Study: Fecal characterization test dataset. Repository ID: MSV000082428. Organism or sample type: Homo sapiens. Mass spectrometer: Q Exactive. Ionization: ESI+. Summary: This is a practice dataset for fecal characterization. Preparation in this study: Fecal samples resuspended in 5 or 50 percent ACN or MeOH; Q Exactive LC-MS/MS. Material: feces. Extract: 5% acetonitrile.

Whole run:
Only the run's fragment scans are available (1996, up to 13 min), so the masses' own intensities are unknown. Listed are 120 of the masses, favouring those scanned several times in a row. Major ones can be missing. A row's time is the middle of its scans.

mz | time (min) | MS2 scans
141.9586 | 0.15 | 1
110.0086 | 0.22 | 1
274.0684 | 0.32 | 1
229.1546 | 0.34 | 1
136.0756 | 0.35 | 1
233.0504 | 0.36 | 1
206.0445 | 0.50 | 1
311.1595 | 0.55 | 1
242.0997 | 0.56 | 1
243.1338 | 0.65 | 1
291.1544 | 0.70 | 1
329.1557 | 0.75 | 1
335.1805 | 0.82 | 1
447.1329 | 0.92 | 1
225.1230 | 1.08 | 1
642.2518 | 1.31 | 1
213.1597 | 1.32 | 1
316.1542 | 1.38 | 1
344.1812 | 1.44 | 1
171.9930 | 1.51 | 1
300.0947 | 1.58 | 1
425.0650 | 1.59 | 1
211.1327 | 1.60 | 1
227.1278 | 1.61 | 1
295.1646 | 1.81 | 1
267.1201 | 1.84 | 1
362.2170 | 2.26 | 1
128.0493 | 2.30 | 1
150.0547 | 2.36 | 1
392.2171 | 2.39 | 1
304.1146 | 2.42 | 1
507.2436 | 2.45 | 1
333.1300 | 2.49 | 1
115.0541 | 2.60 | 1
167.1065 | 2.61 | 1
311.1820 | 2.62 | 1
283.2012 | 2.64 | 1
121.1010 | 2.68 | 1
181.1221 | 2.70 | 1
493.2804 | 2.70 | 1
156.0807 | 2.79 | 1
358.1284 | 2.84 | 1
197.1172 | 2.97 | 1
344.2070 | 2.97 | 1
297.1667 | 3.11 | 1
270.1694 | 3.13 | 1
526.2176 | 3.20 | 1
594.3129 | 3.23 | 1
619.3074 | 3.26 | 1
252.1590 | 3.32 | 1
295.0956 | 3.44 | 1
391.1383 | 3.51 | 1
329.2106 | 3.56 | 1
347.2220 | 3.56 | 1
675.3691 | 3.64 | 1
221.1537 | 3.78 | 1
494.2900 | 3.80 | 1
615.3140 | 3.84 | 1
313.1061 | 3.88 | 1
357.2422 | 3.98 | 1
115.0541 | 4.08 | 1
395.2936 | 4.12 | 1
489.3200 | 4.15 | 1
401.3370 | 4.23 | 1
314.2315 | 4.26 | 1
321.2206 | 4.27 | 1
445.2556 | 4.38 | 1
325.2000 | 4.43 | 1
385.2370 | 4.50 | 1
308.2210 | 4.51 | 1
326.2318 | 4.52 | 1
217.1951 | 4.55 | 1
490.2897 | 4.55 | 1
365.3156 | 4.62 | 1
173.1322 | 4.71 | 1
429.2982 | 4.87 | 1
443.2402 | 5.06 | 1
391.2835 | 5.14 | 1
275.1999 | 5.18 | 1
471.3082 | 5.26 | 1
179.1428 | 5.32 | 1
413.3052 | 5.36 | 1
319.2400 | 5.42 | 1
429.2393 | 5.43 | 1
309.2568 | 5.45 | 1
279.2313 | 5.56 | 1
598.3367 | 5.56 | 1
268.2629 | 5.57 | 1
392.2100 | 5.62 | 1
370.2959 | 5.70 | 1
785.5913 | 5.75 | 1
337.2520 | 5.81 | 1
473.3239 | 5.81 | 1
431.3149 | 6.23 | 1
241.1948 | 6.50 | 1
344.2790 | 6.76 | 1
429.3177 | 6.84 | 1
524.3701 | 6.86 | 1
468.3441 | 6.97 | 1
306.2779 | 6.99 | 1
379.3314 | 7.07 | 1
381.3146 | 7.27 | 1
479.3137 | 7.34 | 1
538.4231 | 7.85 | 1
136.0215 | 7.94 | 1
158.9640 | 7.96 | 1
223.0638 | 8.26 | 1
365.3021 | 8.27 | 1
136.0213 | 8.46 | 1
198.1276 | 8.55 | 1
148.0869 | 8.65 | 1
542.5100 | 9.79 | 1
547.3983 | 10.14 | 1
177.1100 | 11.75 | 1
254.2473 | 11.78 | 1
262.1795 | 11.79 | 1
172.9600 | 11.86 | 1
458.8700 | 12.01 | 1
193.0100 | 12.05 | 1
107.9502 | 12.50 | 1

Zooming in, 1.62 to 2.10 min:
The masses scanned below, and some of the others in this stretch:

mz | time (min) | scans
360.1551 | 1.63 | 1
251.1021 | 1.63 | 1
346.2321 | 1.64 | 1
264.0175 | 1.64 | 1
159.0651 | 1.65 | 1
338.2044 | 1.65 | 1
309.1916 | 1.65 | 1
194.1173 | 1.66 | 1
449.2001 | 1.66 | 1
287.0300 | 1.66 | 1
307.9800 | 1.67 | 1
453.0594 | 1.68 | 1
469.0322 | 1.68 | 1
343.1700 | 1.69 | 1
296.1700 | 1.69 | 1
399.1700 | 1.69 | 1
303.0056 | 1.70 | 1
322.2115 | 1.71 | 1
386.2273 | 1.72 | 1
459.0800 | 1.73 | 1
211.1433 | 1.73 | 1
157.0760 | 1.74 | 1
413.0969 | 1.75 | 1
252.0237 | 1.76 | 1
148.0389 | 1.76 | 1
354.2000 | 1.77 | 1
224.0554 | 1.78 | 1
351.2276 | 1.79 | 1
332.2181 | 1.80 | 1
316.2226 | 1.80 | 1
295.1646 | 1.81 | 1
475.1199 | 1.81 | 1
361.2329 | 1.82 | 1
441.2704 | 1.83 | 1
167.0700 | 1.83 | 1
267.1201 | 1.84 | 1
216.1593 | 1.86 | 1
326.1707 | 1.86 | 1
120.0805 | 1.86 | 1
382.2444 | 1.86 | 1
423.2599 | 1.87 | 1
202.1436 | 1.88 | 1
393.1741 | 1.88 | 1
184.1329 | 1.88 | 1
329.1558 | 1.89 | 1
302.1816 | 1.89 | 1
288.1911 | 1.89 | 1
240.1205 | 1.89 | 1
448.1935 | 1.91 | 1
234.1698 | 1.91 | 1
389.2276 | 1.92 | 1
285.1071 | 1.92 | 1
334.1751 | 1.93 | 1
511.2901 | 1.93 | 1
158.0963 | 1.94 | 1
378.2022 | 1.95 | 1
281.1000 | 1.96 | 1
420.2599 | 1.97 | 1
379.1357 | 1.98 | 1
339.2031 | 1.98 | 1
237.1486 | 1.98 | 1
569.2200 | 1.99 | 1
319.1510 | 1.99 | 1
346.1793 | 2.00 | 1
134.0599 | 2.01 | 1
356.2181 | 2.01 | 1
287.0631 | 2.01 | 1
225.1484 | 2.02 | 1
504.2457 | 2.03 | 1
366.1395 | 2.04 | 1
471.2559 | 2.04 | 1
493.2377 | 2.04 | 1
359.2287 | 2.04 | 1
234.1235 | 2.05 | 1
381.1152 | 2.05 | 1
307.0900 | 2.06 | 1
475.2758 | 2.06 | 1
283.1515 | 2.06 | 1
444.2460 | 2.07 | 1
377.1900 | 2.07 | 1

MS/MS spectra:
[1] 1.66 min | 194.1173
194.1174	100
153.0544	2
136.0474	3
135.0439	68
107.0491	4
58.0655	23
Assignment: Tentatively (4-carboxyphenyl)methyl-trimethylazanium, C[N+](C)(C)Cc1ccc(C(=O)O)cc1 or a related isomer (C11H16NO2, [M]+).
Candidates for C11H16NO2 [M]+, with the chance of each: (4-carboxyphenyl)methyl-trimethylazanium, C[N+](C)(C)Cc1ccc(C(=O)O)cc1 0.35; (3-carboxyphenyl)methyl-trimethylazanium, C[N+](C)(C)Cc1cccc(C(=O)O)c1 0.06; not listed 0.59
Assigned peaks: m/z 58.0655 C3H8N+; m/z 107.0491 C7H7O+; m/z 135.0439 C8H7O2+; m/z 194.1174 precursor

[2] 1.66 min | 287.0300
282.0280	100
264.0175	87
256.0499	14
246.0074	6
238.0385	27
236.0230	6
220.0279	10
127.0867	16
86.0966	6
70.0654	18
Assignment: Low-mass fragments fit 86.0966 C5H12N+, 70.0654 C4H8N+. Often a marker: 70.0654 (proline immonium); isomers are possible.

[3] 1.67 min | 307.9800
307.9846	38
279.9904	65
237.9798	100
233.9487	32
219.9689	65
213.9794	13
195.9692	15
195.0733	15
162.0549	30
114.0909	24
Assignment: Reads as inorganic or metal-containing ion.

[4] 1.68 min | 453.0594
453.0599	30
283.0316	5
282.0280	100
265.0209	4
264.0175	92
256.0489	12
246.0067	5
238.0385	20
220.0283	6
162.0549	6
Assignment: Formula candidates: C18H17N2O10S+ 0.84. The first would be C18H16N2O10S as [M+H]+. Assuming C18H17N2O10S+: fragments: 282.0280 C8H12NO8S+, 264.0175 C8H10NO7S+, 246.0067 C8H8NO6S+, 220.0283 C7H10NO5S+, 162.0549 C9H8NO2+.

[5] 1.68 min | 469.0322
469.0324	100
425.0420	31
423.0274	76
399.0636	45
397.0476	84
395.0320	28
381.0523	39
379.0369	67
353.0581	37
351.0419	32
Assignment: Formula candidates: C18H11F2N2O11+ 0.17. Neutral losses: CO2 to 425.0420, CH2O2 to 423.0274, C2H2O3 to 395.0320.

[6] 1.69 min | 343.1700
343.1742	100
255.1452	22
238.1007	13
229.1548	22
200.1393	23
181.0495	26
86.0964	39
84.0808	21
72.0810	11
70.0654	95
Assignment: Low-mass fragments fit 86.0964 C5H12N+, 84.0808 C5H10N+, 72.0810 C4H10N+, 70.0654 C4H8N+. Often a marker: 86.0964 (leucine or isoleucine immonium), 84.0808 (lysine or pipecolate immonium), 70.0654 (proline immonium); isomers are possible.

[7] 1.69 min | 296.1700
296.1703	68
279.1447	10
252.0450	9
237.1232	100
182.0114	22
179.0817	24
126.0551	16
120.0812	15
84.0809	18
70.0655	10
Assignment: Neutral losses: NH3 to 279.1447. Low-mass fragments fit 120.0812 C8H10N+, 84.0809 C5H10N+, 70.0655 C4H8N+. Often a marker: 120.0812 (phenylalanine immonium), 84.0809 (lysine or pipecolate immonium); isomers are possible.

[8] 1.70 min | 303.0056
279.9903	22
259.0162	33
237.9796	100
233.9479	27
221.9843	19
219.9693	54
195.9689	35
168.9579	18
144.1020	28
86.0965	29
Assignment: Reads as inorganic or metal-containing ion.

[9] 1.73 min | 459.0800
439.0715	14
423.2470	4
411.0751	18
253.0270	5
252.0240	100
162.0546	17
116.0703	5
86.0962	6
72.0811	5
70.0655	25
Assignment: Low-mass fragments fit 86.0962 C5H12N+, 72.0811 C4H10N+, 70.0655 C4H8N+. Often a marker: 70.0655 (proline immonium); isomers are possible.

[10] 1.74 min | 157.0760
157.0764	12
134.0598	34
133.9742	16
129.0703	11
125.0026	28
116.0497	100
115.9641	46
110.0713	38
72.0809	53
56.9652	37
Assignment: Ion formula probably C10H9N2+. Another ion of the same compound would help confirm this. Some main peaks are unassigned, so the spectrum may be mixed.

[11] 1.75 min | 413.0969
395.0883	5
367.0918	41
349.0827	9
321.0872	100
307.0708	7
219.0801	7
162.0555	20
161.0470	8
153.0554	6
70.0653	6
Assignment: Formula candidates: C18H19F2N2O5S+ 0.23; C17H18FN2O9+ 0.18. Neutral losses: CH2O2 to 367.0918. Low-mass fragments fit 70.0653 C4H8N+.

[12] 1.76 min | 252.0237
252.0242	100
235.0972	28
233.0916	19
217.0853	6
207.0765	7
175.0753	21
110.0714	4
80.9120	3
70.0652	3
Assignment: No annotation.

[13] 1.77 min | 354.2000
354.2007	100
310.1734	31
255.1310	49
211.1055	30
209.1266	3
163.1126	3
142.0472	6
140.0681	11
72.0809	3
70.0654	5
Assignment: Ion C15H29N3NaO5+, likely [M+Na]+ of C15H29N3O5; structure open.
Assigned peaks: m/z 70.0654 C4H8N+; m/z 72.0809 C4H10N+; m/z 140.0681 C5H11NNaO2+; m/z 142.0472 C4H9NNaO3+; m/z 163.1126 C11H15O+; m/z 209.1266 C9H18N2NaO2+; m/z 211.1055 C8H16N2NaO3+; m/z 255.1310 C10H20N2NaO4+; m/z 310.1734 C13H25N3NaO4+; m/z 354.2007 precursor

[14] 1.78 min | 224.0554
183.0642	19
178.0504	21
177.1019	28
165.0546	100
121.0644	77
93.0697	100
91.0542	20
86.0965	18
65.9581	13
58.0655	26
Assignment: Best formula C10H9NO5 as [M+H]+; not identified further.
Assigned peaks: m/z 91.0542 C7H7+; m/z 93.0697 C7H9+; m/z 121.0644 C8H9O+; m/z 165.0546 C9H9O3+; m/z 178.0504 C9H8NO3+

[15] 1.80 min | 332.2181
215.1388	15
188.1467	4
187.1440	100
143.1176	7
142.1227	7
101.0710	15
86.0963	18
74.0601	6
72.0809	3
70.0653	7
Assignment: Comes out with scan 13, and the two masses fit one molecule, C15H29N3O5, as [M+Na]+ there and [M+H]+ here. The ion is then C15H30N3O5+.
Candidates for C15H29N3O5 [M+H]+, with the chance of each: Thr-Leu-Val, CC(C)CC(NC(=O)C(N)C(C)O)C(=O)NC(C(=O)O)C(C)C 0.16; Thr-Ile-Val, CCC(C)C(NC(=O)C(N)C(C)O)C(=O)NC(C(=O)O)C(C)C 0.11; not listed 0.73
Assigned peaks: m/z 70.0653 C4H8N+; m/z 74.0601 C3H8NO+; m/z 86.0963 C5H12N+; m/z 101.0710 C4H9N2O+; m/z 142.1227 C8H16NO+; m/z 143.1176 C7H15N2O+; m/z 187.1440 C9H19N2O2+; m/z 215.1388 C10H19N2O3+

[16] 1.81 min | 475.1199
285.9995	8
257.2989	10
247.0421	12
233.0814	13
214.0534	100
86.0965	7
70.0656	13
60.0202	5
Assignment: Low-mass fragments fit 86.0965 C5H12N+, 70.0656 C4H8N+.

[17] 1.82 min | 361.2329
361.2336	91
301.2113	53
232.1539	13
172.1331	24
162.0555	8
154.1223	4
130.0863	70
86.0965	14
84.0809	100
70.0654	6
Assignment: Ion C17H33N2O6+, likely [M+H]+ of C17H32N2O6; structure open.
Assigned peaks: m/z 70.0654 C4H8N+; m/z 84.0809 C5H10N+; m/z 86.0965 C5H12N+; m/z 130.0863 C6H12NO2+; m/z 154.1223 C9H16NO+; m/z 162.0555 C9H8NO2+; m/z 172.1331 C9H18NO2+; m/z 232.1539 C11H22NO4+; m/z 301.2113 C15H29N2O4+; m/z 361.2336 precursor

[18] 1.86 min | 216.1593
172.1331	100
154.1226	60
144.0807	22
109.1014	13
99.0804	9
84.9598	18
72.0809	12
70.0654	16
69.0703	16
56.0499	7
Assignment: Ion C11H22NO3+, likely [M+H]+ of C11H21NO3; structure open.
Assigned peaks: m/z 56.0499 C3H6N+; m/z 69.0703 C5H9+; m/z 70.0654 C4H8N+; m/z 72.0809 C4H10N+; m/z 99.0804 C6H11O+; m/z 109.1014 C8H13+; m/z 154.1226 C9H16NO+; m/z 172.1331 C9H18NO2+

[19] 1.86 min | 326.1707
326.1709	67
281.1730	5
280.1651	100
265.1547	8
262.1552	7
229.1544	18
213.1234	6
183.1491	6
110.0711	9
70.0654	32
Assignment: Ion C15H24N3O5+, likely [M+H]+ of C15H23N3O5; structure open.
Assigned peaks: m/z 70.0654 C4H8N+; m/z 110.0711 C5H8N3+; m/z 183.1491 C10H19N2O+; m/z 213.1234 C10H17N2O3+; m/z 229.1544 C11H21N2O3+; m/z 262.1552 C14H20N3O2+; m/z 265.1547 C14H21N2O3+; m/z 280.1651 C14H22N3O3+; m/z 326.1709 precursor

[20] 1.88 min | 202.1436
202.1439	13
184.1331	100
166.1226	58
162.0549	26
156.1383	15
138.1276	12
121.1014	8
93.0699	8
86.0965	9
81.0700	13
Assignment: Ion C10H20NO3+, likely [M+H]+ of C10H19NO3; structure open.
Candidates for C10H19NO3 [M+H]+, with the chance of each: 10-amino-9-oxodecanoic acid, NCC(=O)CCCCCCCC(=O)O 0.10; not listed 0.90
Assigned peaks: m/z 81.0700 C6H9+; m/z 86.0965 C5H12N+; m/z 93.0699 C7H9+; m/z 121.1014 C9H13+; m/z 138.1276 C9H16N+; m/z 156.1383 C9H18NO+; m/z 166.1226 C10H16NO+; m/z 184.1331 C10H18NO2+; m/z 202.1439 precursor

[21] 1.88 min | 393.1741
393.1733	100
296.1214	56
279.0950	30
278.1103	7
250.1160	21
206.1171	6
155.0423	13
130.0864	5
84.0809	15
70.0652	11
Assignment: Ion C16H26N4NaO6+, likely [M+Na]+ of C16H26N4O6; structure open.
Assigned peaks: m/z 70.0652 C4H8N+; m/z 84.0809 C5H10N+; m/z 130.0864 C6H12NO2+; m/z 155.0423 C4H8N2NaO3+; m/z 206.1171 C12H16NO2+; m/z 250.1160 C10H17N3NaO3+; m/z 278.1103 C11H17N3NaO4+; m/z 279.0950 C11H16N2NaO5+; m/z 296.1214 C11H19N3NaO5+; m/z 393.1733 precursor

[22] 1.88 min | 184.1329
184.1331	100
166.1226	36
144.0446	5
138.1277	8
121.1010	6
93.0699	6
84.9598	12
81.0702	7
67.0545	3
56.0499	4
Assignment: Comes out with scan 20, and the two masses fit one molecule, C10H19NO3, as [M+H]+ there and [M+H-H2O]+ here. The ion is then C10H18NO2+.
Assigned peaks: m/z 56.0499 C3H6N+; m/z 67.0545 C5H7+; m/z 81.0702 C6H9+; m/z 93.0699 C7H9+; m/z 121.1010 C9H13+; m/z 138.1277 C9H16N+; m/z 166.1226 C10H16NO+; m/z 184.1331 precursor

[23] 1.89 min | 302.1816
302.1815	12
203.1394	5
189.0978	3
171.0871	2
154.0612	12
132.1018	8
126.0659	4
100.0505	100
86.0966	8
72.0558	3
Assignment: Ion formula probably C12H24N5O4+.
Assigned peaks: m/z 86.0966 C5H12N+; m/z 100.0505 C3H6N3O+; m/z 132.1018 C6H14NO2+; m/z 154.0612 C6H8N3O2+; m/z 203.1394 C9H19N2O3+; m/z 302.1815 precursor

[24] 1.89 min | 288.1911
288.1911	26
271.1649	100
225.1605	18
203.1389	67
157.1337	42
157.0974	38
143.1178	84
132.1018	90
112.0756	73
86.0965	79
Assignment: Ion C13H26N3O4+, likely [M+H]+ of C13H25N3O4; structure open. Class: Carboxylic acids and derivatives.
Assigned peaks: m/z 86.0965 C5H12N+; m/z 112.0756 C6H10NO+; m/z 132.1018 C6H14NO2+; m/z 143.1178 C7H15N2O+; m/z 157.0974 C7H13N2O2+; m/z 157.1337 C8H17N2O+; m/z 203.1389 C9H19N2O3+; m/z 225.1605 C12H21N2O2+; m/z 271.1649 C13H23N2O4+; m/z 288.1911 precursor

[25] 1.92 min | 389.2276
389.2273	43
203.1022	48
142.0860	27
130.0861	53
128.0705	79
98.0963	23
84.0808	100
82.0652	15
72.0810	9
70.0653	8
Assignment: Ion C18H33N2O7+, likely [M+H]+ of C18H32N2O7; structure open.
Assigned peaks: m/z 70.0653 C4H8N+; m/z 72.0810 C4H10N+; m/z 82.0652 C5H8N+; m/z 84.0808 C5H10N+; m/z 98.0963 C6H12N+; m/z 128.0705 C6H10NO2+; m/z 130.0861 C6H12NO2+; m/z 142.0860 C7H12NO2+; m/z 203.1022 C8H15N2O4+; m/z 389.2273 precursor

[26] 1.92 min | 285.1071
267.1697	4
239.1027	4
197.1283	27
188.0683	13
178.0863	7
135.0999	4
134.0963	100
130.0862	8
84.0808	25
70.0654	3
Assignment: Best formula C12H16N2O6 as [M+H]+; not identified further.
Assigned peaks: m/z 84.0808 C5H10N+; m/z 130.0862 C6H12NO2+; m/z 134.0963 C9H12N+; m/z 178.0863 C10H12NO2+; m/z 197.1283 C10H17N2O2+; m/z 239.1027 C11H15N2O4+

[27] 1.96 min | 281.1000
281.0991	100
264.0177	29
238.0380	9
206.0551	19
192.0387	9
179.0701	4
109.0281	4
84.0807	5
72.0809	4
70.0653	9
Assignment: Low-mass fragments fit 84.0807 C5H10N+, 72.0809 C4H10N+, 70.0653 C4H8N+. Often a marker: 84.0807 (lysine or pipecolate immonium), 70.0653 (proline immonium); isomers are possible.

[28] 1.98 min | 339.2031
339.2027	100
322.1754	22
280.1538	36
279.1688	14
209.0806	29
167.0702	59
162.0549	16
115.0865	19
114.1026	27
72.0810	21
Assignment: Ion C16H27N4O4+, likely [M+H]+ of C16H26N4O4; structure open.
Candidates for C16H26N4O4 [M+H]+, with the chance of each: COc1cc(CCC(=O)NCCCCN=C(N)N)cc(OC)c1O (in silico) 0.12; not listed 0.88
Assigned peaks: m/z 72.0810 C4H10N+; m/z 114.1026 C5H12N3+; m/z 115.0865 C5H11N2O+; m/z 162.0549 C9H8NO2+; m/z 167.0702 C9H11O3+; m/z 209.0806 C11H13O4+; m/z 280.1538 C15H22NO4+; m/z 322.1754 C16H24N3O4+; m/z 339.2027 precursor

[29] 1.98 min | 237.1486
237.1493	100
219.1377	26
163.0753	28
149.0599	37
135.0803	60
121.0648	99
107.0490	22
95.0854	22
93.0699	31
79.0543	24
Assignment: Ion formula C14H21O3+; adduct and structure open.
Assigned peaks: m/z 79.0543 C6H7+; m/z 93.0699 C7H9+; m/z 95.0854 C7H11+; m/z 107.0490 C7H7O+; m/z 121.0648 C8H9O+; m/z 135.0803 C9H11O+; m/z 149.0599 C9H9O2+; m/z 163.0753 C10H11O2+; m/z 219.1377 C14H19O2+; m/z 237.1493 precursor

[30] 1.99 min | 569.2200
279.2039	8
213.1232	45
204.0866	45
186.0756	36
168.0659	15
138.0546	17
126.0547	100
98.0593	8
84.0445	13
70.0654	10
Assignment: Ion formula C22H37N2O15+; adduct and structure open.
Assigned peaks: m/z 70.0654 C4H8N+; m/z 84.0445 C4H6NO+; m/z 98.0593 C5H8NO+; m/z 126.0547 C6H8NO2+; m/z 138.0546 C7H8NO2+; m/z 168.0659 C8H10NO3+; m/z 186.0756 C8H12NO4+; m/z 204.0866 C8H14NO5+; m/z 213.1232 C10H17N2O3+

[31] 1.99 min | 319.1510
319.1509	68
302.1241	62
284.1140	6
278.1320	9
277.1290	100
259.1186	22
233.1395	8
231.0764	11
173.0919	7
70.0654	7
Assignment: Ion formula probably C14H19N6O3+.
Assigned peaks: m/z 70.0654 C4H8N+; m/z 173.0919 C7H13N2O3+; m/z 231.0764 C12H11N2O3+; m/z 233.1395 C12H17N4O+; m/z 259.1186 C13H15N4O2+; m/z 277.1290 C13H17N4O3+; m/z 284.1140 C14H14N5O2+; m/z 302.1241 C14H16N5O3+; m/z 319.1509 precursor

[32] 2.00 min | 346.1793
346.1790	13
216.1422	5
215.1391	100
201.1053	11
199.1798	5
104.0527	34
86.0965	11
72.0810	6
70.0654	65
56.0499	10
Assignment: Ion C15H28N3O4S+, likely [M+H]+ of C15H27N3O4S; structure open.
Candidates for C15H27N3O4S [M+H]+, with the chance of each: Met-Pro-Val, CSCCC(N)C(=O)N1CCCC1C(=O)NC(C(=O)O)C(C)C 0.32; not listed 0.68
Assigned peaks: m/z 56.0499 C3H6N+; m/z 70.0654 C4H8N+; m/z 72.0810 C4H10N+; m/z 86.0965 C5H12N+; m/z 104.0527 C4H10NS+; m/z 199.1798 C11H23N2O+; m/z 201.1053 C9H17N2OS+; m/z 215.1391 C10H19N2O3+; m/z 346.1790 precursor

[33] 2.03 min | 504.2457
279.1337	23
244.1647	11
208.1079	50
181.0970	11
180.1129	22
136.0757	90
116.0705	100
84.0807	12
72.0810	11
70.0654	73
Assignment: Ion C24H34N5O7+, likely [M+H]+ of C24H33N5O7; structure open. Class: Polypeptides.
Candidates for C24H33N5O7 [M+H]+, with the chance of each: NC(=O)CCC(N)C(=O)N1CCCC1C(=O)NC(Cc1ccc(O)cc1)C(=O)N1CCCC1C(=O)O (in silico) 0.21; not listed 0.79
Assigned peaks: m/z 70.0654 C4H8N+; m/z 72.0810 C4H10N+; m/z 84.0807 C5H10N+; m/z 116.0705 C5H10NO2+; m/z 136.0757 C8H10NO+; m/z 180.1129 C9H14N3O+; m/z 181.0970 C9H13N2O2+; m/z 208.1079 C10H14N3O2+; m/z 244.1647 C11H22N3O3+; m/z 279.1337 C14H19N2O4+

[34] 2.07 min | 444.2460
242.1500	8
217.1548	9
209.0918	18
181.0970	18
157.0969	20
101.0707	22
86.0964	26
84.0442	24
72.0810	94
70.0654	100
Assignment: Ion C19H34N5O7+, likely [M+H]+ of C19H33N5O7; structure open.
Assigned peaks: m/z 70.0654 C4H8N+; m/z 72.0810 C4H10N+; m/z 84.0442 C4H6NO+; m/z 86.0964 C5H12N+; m/z 101.0707 C4H9N2O+; m/z 157.0969 C7H13N2O2+; m/z 181.0970 C9H13N2O2+; m/z 209.0918 C10H13N2O3+; m/z 217.1548 C10H21N2O3+; m/z 242.1500 C11H20N3O3+

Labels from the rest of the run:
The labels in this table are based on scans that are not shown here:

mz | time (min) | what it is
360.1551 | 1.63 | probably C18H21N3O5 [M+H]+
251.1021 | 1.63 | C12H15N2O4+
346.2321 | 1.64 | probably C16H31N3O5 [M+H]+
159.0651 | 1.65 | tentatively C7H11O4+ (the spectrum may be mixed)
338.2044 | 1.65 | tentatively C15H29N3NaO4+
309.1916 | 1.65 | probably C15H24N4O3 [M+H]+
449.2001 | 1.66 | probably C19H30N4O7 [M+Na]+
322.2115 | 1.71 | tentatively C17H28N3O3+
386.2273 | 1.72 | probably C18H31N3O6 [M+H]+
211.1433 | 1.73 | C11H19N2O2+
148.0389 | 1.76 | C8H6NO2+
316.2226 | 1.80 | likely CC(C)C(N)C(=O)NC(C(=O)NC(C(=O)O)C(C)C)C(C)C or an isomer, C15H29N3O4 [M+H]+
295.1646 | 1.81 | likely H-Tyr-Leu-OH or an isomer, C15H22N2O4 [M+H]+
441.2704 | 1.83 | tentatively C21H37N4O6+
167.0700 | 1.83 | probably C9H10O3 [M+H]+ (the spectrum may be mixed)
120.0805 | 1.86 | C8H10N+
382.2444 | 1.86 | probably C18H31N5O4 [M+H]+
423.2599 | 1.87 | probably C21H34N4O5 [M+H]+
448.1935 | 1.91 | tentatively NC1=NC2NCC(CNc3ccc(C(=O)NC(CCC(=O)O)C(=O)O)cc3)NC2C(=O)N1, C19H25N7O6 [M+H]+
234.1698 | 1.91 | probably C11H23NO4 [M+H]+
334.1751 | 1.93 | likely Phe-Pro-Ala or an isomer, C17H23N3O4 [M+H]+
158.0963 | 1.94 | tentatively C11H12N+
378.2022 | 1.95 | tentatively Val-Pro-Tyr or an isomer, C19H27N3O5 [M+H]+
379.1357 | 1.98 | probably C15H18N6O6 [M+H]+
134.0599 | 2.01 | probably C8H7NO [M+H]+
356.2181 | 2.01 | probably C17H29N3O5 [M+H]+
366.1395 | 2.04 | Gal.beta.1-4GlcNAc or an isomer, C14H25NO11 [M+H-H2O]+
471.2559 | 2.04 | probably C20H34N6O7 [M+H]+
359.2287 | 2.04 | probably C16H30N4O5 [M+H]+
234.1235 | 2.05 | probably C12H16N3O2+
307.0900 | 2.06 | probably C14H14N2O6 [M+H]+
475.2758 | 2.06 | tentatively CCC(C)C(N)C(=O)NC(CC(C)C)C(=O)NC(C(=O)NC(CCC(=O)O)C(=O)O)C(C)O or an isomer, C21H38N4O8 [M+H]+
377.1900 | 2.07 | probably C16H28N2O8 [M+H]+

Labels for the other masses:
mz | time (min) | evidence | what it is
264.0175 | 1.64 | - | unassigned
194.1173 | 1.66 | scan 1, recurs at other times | tentatively (4-carboxyphenyl)methyl-trimethylazanium or an isomer, C11H16NO2 [M]+, usually a lab contaminant (perhaps background, or a peak's tail)
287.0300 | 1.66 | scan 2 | unassigned
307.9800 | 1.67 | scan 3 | probably an inorganic or metal-containing ion
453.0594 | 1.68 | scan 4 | unassigned
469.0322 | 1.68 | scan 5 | unassigned
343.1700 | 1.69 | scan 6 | unassigned
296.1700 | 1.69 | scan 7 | unassigned
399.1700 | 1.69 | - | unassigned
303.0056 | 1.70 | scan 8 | probably an inorganic or metal-containing ion
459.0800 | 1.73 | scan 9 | unassigned
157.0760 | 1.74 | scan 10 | tentatively C10H9N2+ (the spectrum may be mixed)
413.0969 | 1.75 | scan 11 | unassigned
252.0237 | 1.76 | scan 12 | unassigned
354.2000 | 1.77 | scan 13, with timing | probably [M+Na]+ of the molecule that gives 332.2181 (C15H29N3O5)
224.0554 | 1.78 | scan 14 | probably C10H9NO5 [M+H]+
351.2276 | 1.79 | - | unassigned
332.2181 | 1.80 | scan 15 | probably C15H29N3O5 [M+H]+
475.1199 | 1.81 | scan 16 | unassigned
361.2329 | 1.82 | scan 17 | probably C17H32N2O6 [M+H]+
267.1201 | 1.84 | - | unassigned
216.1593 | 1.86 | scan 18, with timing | probably [M+H-H2O]+ of the molecule that gives 234.1698 (C11H23NO4)
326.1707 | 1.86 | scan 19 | probably C15H23N3O5 [M+H]+
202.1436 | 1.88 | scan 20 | probably C10H19NO3 [M+H]+
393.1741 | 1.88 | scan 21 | probably C16H26N4O6 [M+Na]+
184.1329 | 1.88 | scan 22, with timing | probably [M+H-H2O]+ of the molecule that gives 202.1436 (C10H19NO3)
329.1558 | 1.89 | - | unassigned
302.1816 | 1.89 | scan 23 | tentatively C12H24N5O4+
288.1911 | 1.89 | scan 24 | probably C13H25N3O4 [M+H]+
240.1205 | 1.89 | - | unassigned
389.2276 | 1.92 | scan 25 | probably C18H32N2O7 [M+H]+
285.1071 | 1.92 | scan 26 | probably C12H16N2O6 [M+H]+
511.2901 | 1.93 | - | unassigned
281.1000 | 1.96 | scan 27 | unassigned
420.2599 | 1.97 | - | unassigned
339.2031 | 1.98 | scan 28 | probably C16H26N4O4 [M+H]+
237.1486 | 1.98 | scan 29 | C14H21O3+
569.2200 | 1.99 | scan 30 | C22H37N2O15+
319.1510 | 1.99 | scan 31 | tentatively C14H19N6O3+
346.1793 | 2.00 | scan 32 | probably C15H27N3O4S [M+H]+
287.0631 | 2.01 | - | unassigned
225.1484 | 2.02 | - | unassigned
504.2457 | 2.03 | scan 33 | probably C24H33N5O7 [M+H]+
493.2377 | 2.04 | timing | probably [M+Na]+ of the molecule that gives 471.2559 (C20H34N6O7)
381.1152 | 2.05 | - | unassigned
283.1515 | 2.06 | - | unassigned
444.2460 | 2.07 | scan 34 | probably C19H33N5O7 [M+H]+

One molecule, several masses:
- At 1.80 min, 2 masses probably come from one molecule, C15H29N3O5: 332.2181 [M+H]+ and 354.2000 [M+Na]+.
- At 1.88 min, 2 masses probably come from one molecule, C10H19NO3: 202.1436 [M+H]+ and 184.1329 [M+H-H2O]+.
- At 1.91 min, 2 masses probably come from one molecule, C11H23NO4: 234.1698 [M+H]+ and 216.1593 [M+H-H2O]+.
- At 2.04 min, 2 masses probably come from one molecule, C20H34N6O7: 471.2559 [M+H]+ and 493.2377 [M+Na]+.